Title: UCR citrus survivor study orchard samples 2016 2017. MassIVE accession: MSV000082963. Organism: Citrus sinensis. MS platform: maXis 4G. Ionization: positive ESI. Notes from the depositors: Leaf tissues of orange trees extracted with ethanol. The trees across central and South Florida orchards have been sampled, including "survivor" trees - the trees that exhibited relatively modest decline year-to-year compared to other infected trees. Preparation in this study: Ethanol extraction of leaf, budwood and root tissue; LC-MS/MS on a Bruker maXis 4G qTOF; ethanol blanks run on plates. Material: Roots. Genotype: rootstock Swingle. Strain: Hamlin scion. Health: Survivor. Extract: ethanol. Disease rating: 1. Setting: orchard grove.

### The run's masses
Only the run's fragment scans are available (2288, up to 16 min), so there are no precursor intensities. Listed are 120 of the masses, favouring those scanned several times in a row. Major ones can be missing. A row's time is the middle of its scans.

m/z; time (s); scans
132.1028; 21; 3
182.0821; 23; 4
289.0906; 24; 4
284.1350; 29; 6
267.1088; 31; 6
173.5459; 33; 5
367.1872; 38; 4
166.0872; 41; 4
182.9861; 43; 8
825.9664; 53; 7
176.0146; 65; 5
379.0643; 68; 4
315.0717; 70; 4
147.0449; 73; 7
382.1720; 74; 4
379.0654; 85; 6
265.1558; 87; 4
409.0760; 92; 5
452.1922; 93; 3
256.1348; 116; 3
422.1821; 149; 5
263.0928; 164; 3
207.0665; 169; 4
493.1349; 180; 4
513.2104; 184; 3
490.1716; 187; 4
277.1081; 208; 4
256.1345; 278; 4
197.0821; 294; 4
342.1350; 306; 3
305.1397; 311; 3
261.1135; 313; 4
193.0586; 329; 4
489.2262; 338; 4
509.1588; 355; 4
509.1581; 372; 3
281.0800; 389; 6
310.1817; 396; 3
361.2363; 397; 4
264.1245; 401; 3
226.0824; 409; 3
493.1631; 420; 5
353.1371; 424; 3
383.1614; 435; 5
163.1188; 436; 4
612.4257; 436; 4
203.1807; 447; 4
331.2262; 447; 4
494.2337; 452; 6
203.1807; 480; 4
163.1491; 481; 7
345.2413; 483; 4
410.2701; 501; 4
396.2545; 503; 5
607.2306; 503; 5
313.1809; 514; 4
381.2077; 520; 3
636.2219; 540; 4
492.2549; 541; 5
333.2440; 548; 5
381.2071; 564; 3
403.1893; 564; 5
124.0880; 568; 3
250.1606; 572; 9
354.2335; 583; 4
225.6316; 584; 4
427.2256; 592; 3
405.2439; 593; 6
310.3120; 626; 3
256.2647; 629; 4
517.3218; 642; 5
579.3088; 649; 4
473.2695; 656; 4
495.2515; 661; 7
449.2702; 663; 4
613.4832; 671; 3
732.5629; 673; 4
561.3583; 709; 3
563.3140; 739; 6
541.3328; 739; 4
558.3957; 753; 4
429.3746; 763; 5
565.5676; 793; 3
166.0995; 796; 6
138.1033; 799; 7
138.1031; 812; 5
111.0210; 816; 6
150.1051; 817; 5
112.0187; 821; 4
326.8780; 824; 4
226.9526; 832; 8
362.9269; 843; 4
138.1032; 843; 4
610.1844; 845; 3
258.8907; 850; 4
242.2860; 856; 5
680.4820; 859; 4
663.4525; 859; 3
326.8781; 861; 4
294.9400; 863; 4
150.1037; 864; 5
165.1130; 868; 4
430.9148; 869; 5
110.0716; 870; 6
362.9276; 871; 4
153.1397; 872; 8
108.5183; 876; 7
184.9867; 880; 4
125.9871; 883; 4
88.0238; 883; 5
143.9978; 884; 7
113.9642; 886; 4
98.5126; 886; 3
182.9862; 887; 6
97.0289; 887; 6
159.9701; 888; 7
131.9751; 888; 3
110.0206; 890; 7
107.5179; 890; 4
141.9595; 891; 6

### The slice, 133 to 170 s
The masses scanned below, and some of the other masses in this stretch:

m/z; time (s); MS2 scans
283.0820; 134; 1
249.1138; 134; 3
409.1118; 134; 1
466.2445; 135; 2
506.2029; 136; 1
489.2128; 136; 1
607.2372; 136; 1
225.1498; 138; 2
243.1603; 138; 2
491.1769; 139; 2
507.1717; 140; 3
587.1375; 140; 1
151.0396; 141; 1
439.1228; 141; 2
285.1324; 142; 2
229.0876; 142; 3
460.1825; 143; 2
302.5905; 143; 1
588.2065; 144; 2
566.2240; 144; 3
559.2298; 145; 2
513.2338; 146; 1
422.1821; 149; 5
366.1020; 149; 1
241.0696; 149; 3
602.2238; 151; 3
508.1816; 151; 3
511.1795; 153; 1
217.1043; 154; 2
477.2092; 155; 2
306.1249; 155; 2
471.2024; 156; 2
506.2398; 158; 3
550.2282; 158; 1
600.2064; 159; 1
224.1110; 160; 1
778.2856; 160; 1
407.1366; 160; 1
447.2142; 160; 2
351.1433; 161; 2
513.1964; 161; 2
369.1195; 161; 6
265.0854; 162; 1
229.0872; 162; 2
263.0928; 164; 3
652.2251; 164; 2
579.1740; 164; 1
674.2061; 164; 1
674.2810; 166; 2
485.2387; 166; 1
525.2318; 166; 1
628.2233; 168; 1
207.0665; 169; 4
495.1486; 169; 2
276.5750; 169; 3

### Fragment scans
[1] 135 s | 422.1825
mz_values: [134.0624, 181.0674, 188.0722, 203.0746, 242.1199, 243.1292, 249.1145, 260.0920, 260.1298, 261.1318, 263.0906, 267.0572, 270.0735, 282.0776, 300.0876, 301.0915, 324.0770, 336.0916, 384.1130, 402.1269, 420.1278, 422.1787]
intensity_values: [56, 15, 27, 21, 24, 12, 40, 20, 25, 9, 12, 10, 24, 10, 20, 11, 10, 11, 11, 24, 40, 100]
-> Ion formula C21H28NO8+; adduct and structure open. A better scan would help confirm this.

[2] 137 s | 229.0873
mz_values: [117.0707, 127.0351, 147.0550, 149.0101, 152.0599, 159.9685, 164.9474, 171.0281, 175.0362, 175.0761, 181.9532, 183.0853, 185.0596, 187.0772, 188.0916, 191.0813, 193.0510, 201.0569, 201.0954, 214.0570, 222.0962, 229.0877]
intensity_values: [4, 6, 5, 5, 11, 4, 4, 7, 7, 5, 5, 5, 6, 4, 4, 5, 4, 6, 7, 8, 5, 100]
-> Ion formula C14H13O3+; adduct and structure open. A better scan would help confirm this.

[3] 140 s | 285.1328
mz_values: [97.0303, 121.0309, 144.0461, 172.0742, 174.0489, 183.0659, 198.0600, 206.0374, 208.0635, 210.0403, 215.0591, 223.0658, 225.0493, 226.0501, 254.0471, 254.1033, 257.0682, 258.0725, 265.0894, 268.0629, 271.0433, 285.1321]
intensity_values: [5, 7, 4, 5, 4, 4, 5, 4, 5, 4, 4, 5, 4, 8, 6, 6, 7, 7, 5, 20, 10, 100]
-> Best ion formula, uncertain: C14H21O6+. Another ion of the same compound would help confirm this.

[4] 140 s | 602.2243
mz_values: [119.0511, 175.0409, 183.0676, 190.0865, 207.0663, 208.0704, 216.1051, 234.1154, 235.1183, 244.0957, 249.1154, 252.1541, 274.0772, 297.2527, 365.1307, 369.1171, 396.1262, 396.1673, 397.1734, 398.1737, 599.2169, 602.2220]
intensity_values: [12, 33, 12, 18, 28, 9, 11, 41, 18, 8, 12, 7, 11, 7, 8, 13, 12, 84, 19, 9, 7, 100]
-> Best ion formula, uncertain: C30H36NO12+.
Peaks:
190.0865 C11H12NO2+
207.0663 C11H11O4+
244.0957 C14H14NO3+
274.0772 C7H16NO10+
369.1171 C17H21O9+
396.1262 C18H22NO9+
396.1673 C19H26NO8+
602.2220 C30H36NO12+ precursor

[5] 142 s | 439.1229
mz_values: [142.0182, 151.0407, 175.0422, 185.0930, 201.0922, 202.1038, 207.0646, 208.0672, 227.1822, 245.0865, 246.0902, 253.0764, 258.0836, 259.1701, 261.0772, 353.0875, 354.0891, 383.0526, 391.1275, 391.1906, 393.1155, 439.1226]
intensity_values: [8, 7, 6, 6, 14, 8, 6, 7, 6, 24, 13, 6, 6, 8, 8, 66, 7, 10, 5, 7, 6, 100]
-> C18H24NaO11+; most likely C18H24O11 as [M+Na]+. No structure assigned. A better scan would help confirm this.
Peaks:
185.0930 C11H14NaO+
201.0922 C13H13O2+
207.0646 C11H11O4+
245.0865 C7H17O9+
261.0772 C14H13O5+
353.0875 C16H17O9+
393.1155 C17H22NaO9+
439.1226 C18H24NaO11+ precursor
Ranked candidates for C18H24O11 [M+Na]+:
COc1cc(C(=O)OCC2OC(OC(C)(C)C(=O)O)C(O)C(O)C2O)ccc1O (in silico), p=0.17
something else, p=0.83

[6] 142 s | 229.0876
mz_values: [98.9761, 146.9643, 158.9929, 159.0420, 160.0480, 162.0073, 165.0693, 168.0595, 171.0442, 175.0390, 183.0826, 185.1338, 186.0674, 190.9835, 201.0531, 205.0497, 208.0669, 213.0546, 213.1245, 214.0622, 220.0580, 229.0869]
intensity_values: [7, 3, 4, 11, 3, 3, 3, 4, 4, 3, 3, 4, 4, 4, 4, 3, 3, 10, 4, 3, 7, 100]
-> Ion formula C14H13O3+; adduct and structure open. A better scan would help confirm this.

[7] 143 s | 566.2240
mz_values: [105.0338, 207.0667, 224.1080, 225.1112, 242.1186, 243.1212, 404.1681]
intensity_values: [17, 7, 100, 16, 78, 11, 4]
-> C27H36NO12+; most likely C27H35NO12 as [M+H]+. No structure assigned.
Peaks:
105.0338 C7H5O+
207.0667 C11H11O4+
224.1080 C15H14NO+
242.1186 C15H16NO2+
404.1681 C21H26NO7+

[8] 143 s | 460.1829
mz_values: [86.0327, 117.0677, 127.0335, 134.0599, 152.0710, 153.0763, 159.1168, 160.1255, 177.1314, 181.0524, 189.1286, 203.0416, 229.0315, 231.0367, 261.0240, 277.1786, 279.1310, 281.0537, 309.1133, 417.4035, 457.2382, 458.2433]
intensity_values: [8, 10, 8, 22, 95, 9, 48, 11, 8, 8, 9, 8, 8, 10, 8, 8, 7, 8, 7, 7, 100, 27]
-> C20H30NO11+; most likely C20H29NO11 as [M+H]+. No structure assigned. A better scan would help confirm this.
Peaks:
134.0599 C8H8NO+
152.0710 C8H10NO2+
159.1168 C12H15+
189.1286 C13H17O+
261.0240 C9H9O9+
277.1786 C17H25O3+
309.1133 C19H17O4+

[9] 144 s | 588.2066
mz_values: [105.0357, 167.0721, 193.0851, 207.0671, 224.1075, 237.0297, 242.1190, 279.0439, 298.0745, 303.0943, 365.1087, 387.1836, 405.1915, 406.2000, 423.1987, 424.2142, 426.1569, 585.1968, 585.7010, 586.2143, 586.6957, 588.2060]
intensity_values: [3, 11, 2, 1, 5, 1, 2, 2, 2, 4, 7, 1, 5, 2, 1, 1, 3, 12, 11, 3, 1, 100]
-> Comes out with scan 7, and together they fit one molecule, C27H35NO12, as [M+H]+ there and [M+Na]+ here. That would make the ion C27H35NNaO12+.
Peaks:
193.0851 C11H13O3+
224.1075 C15H14NO+
242.1190 C15H16NO2+
365.1087 C14H21O11+
424.2142 C25H30NO5+
588.2060 C27H35NNaO12+ precursor

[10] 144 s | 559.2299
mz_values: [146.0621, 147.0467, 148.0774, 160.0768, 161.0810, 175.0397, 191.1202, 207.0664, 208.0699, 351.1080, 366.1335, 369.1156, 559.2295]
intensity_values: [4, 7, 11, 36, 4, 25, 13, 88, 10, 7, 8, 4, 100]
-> C28H35N2O10+; most likely C28H34N2O10 as [M+H]+. No structure assigned.
Peaks:
160.0768 C10H10NO+
175.0397 C10H7O3+
207.0664 C11H11O4+
351.1080 C17H19O8+
366.1335 C21H20NO5+
369.1156 C17H21O9+
559.2295 C28H35N2O10+ precursor
Ranked candidates for C28H34N2O10 [M+H]+:
CNCCc1c[nH]c2ccc(OC3OC(COC(=O)C=Cc4cc(OC)c(O)c(OC)c4)C(O)C(O)C3O)cc12 (in silico), p=0.16
something else, p=0.84

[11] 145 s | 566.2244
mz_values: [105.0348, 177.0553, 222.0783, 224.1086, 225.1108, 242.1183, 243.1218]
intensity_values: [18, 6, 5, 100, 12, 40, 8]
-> C27H36NO12+; most likely C27H35NO12 as [M+H]+. No structure assigned.
Peaks:
177.0553 C10H9O3+
224.1086 C15H14NO+
242.1183 C15H16NO2+

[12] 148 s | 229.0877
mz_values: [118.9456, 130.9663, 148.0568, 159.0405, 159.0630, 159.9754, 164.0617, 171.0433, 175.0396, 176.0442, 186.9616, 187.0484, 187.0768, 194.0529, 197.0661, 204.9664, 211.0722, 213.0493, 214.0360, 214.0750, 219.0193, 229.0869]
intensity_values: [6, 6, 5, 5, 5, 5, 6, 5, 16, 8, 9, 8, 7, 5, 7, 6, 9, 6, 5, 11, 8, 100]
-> Best ion formula, uncertain: C14H13O3+. A better scan would help confirm this.

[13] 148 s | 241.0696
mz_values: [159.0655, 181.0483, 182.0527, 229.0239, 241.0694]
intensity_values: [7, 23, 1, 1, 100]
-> Tentatively triacetin, CC(=O)OCC(COC(C)=O)OC(C)=O or a related isomer (C9H14O6, [M+Na]+). A better scan would help confirm this.
Peaks:
159.0655 C7H11O4+
241.0694 C9H14NaO6+ precursor
Ranked candidates for C9H14O6 [M+Na]+:
triacetin, CC(=O)OCC(COC(C)=O)OC(C)=O, p=0.35
dimethyl 3-acetyloxypentanedioate, COC(=O)CC(CC(=O)OC)OC(C)=O, p=0.04
something else, p=0.61

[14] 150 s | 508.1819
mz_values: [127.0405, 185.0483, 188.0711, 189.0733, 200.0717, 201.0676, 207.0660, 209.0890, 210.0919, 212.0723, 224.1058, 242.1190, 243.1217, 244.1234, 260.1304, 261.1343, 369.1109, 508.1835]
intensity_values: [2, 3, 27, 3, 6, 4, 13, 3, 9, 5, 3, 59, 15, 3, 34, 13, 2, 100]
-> C24H30NO11+; most likely C24H29NO11 as [M+H]+. No structure assigned. Class: Quinolines and derivatives.
Peaks:
188.0711 C11H10NO2+
200.0717 C12H10NO2+
207.0660 C11H11O4+
210.0919 C14H12NO+
224.1058 C15H14NO+
242.1190 C15H16NO2+
508.1835 C24H30NO11+ precursor

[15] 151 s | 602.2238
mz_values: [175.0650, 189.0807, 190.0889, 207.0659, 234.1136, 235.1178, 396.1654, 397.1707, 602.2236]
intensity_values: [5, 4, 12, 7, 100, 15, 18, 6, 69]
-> Best ion formula, uncertain: C30H36NO12+.
Peaks:
207.0659 C11H11O4+
234.1136 C13H16NO3+
396.1654 C19H26NO8+
602.2236 C30H36NO12+ precursor

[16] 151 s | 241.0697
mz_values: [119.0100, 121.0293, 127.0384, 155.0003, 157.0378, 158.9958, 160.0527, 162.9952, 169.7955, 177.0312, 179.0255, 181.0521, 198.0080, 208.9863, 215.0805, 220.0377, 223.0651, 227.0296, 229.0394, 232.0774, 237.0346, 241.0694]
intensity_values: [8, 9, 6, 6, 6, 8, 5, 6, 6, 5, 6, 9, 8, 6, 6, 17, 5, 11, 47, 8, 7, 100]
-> Best ion formula, uncertain: C9H14NaO6+. A better scan would help confirm this.

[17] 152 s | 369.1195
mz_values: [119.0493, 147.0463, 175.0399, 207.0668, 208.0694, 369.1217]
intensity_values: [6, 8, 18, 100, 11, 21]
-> Ion formula C17H21O9+; adduct and structure open. A better scan would help confirm this.

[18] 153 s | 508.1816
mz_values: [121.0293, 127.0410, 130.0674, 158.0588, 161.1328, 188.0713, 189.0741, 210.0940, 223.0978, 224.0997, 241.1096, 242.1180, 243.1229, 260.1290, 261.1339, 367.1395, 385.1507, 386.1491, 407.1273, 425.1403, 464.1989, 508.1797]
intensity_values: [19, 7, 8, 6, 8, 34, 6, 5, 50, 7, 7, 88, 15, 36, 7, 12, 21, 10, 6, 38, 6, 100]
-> C24H30NO11+; most likely C24H29NO11 as [M+H]+. No structure assigned. A better scan would help confirm this.
Peaks:
121.0293 C7H5O2+
158.0588 C10H8NO+
161.1328 C12H17+
188.0713 C11H10NO2+
223.0978 C12H15O4+
242.1180 C15H16NO2+
260.1290 C15H18NO3+
367.1395 C18H23O8+
385.1507 C18H25O9+
425.1403 C20H25O10+
508.1797 C24H30NO11+ precursor

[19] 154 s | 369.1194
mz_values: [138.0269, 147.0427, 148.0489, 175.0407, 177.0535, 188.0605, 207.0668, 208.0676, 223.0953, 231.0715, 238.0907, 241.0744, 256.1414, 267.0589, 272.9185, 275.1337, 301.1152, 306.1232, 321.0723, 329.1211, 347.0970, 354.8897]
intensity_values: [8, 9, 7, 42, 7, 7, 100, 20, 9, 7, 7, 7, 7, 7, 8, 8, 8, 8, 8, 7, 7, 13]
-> C17H21O9+; most likely C17H20O9 as [M+H]+. No structure assigned.

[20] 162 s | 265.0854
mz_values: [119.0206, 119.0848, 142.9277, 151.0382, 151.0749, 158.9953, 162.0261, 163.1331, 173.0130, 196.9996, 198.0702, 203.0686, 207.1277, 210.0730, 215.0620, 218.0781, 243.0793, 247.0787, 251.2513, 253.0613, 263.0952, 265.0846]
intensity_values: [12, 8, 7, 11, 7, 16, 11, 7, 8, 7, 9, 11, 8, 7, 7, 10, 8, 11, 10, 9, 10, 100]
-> Ion formula C15H14NaO3+; adduct and structure open. Another ion of the same compound would help confirm this.

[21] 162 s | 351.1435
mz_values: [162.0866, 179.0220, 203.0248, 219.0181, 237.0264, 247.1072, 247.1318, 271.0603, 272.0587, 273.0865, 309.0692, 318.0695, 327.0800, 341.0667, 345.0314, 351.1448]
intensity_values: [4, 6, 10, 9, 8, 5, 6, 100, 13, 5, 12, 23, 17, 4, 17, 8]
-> Best ion formula, uncertain: C16H24NaO7+. A better scan would help confirm this.

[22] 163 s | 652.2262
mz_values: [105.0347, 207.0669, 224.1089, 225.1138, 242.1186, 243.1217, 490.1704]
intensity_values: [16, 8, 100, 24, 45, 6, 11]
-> Best ion formula, uncertain: C30H38NO15+.

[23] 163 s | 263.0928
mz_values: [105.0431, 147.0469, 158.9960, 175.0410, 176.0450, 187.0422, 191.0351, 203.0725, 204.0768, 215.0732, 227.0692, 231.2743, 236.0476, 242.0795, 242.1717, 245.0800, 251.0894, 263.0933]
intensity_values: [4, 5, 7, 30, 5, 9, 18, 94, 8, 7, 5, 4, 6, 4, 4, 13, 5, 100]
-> Ion formula C14H15O5+; adduct and structure open. A better scan would help confirm this.

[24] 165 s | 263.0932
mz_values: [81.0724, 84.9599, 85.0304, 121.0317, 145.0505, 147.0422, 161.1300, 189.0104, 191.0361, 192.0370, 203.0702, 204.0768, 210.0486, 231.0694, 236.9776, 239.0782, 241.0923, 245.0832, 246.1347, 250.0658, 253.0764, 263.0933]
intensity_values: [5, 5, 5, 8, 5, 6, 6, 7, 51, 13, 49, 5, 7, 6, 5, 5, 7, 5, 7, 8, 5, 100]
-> Best ion formula, uncertain: C14H15O5+.

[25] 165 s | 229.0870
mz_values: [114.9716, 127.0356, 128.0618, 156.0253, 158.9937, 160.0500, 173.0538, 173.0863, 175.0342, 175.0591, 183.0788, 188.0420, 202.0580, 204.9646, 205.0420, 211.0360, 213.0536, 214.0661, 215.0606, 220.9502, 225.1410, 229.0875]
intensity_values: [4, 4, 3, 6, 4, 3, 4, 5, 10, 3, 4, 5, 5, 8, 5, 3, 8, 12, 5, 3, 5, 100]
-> Ion formula C14H13O3+; adduct and structure open. A better scan would help confirm this.

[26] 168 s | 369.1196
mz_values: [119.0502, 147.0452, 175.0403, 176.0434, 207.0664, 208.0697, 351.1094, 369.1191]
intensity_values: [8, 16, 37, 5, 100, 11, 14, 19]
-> Ion formula C17H21O9+; adduct and structure open. Class: Cinnamic acids and derivatives.
Peaks:
119.0502 C8H7O+
147.0452 C9H7O2+
175.0403 C10H7O3+
207.0664 C11H11O4+
351.1094 C17H19O8+
369.1191 C17H21O9+ precursor

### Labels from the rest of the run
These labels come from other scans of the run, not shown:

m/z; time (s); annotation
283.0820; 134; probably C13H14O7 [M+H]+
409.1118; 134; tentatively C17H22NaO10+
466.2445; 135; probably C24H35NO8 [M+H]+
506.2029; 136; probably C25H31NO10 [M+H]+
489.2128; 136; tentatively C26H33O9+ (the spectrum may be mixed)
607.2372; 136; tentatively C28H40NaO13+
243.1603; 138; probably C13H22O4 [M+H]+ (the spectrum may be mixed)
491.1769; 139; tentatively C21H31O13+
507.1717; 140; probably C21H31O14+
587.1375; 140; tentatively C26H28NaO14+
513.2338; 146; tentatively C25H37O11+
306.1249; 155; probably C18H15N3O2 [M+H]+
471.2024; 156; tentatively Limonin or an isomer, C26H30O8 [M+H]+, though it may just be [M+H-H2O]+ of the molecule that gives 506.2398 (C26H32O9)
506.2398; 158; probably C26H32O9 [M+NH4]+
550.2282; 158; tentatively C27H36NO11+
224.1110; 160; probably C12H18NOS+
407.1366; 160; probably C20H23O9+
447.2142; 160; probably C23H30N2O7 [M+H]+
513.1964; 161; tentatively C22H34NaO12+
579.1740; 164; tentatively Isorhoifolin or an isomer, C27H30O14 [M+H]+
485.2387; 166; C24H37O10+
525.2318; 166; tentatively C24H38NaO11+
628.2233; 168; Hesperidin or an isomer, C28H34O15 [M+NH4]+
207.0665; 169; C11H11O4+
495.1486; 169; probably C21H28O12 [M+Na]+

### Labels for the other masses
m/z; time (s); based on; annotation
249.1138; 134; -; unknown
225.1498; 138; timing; probably [M+H-H2O]+ of the molecule that gives 243.1603 (C13H22O4)
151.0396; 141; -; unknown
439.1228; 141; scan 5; probably C18H24O11 [M+Na]+
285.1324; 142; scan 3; tentatively C14H21O6+
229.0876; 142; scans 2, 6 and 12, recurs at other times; probably C14H13O3+ (perhaps background, or a peak's tail)
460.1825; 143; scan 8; probably C20H29NO11 [M+H]+
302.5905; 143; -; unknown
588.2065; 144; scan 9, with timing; probably [M+Na]+ of the molecule that gives 566.2240 (C27H35NO12)
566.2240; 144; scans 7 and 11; probably C27H35NO12 [M+H]+
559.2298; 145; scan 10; probably C28H34N2O10 [M+H]+
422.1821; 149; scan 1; probably C21H28NO8+
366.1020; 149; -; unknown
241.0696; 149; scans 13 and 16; tentatively triacetin or an isomer, C9H14O6 [M+Na]+
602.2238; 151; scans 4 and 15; tentatively C30H36NO12+
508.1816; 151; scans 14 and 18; probably C24H29NO11 [M+H]+
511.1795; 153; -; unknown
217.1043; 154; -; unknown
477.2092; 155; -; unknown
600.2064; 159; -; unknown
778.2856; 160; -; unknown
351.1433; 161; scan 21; tentatively C16H24NaO7+
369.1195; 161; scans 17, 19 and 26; probably C17H20O9 [M+H]+
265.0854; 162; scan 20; probably C15H14NaO3+
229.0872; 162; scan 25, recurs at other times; probably C14H13O3+ (perhaps background, or a peak's tail)
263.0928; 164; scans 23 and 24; probably C14H15O5+
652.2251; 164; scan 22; tentatively C30H38NO15+
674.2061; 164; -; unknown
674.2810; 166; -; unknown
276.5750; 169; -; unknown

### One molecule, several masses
- At 138 s, 2 masses probably come from one molecule, C13H22O4: 243.1603 [M+H]+ and 225.1498 [M+H-H2O]+.
- At 144 s, 2 masses probably come from one molecule, C27H35NO12: 566.2240 [M+H]+ and 588.2065 [M+Na]+.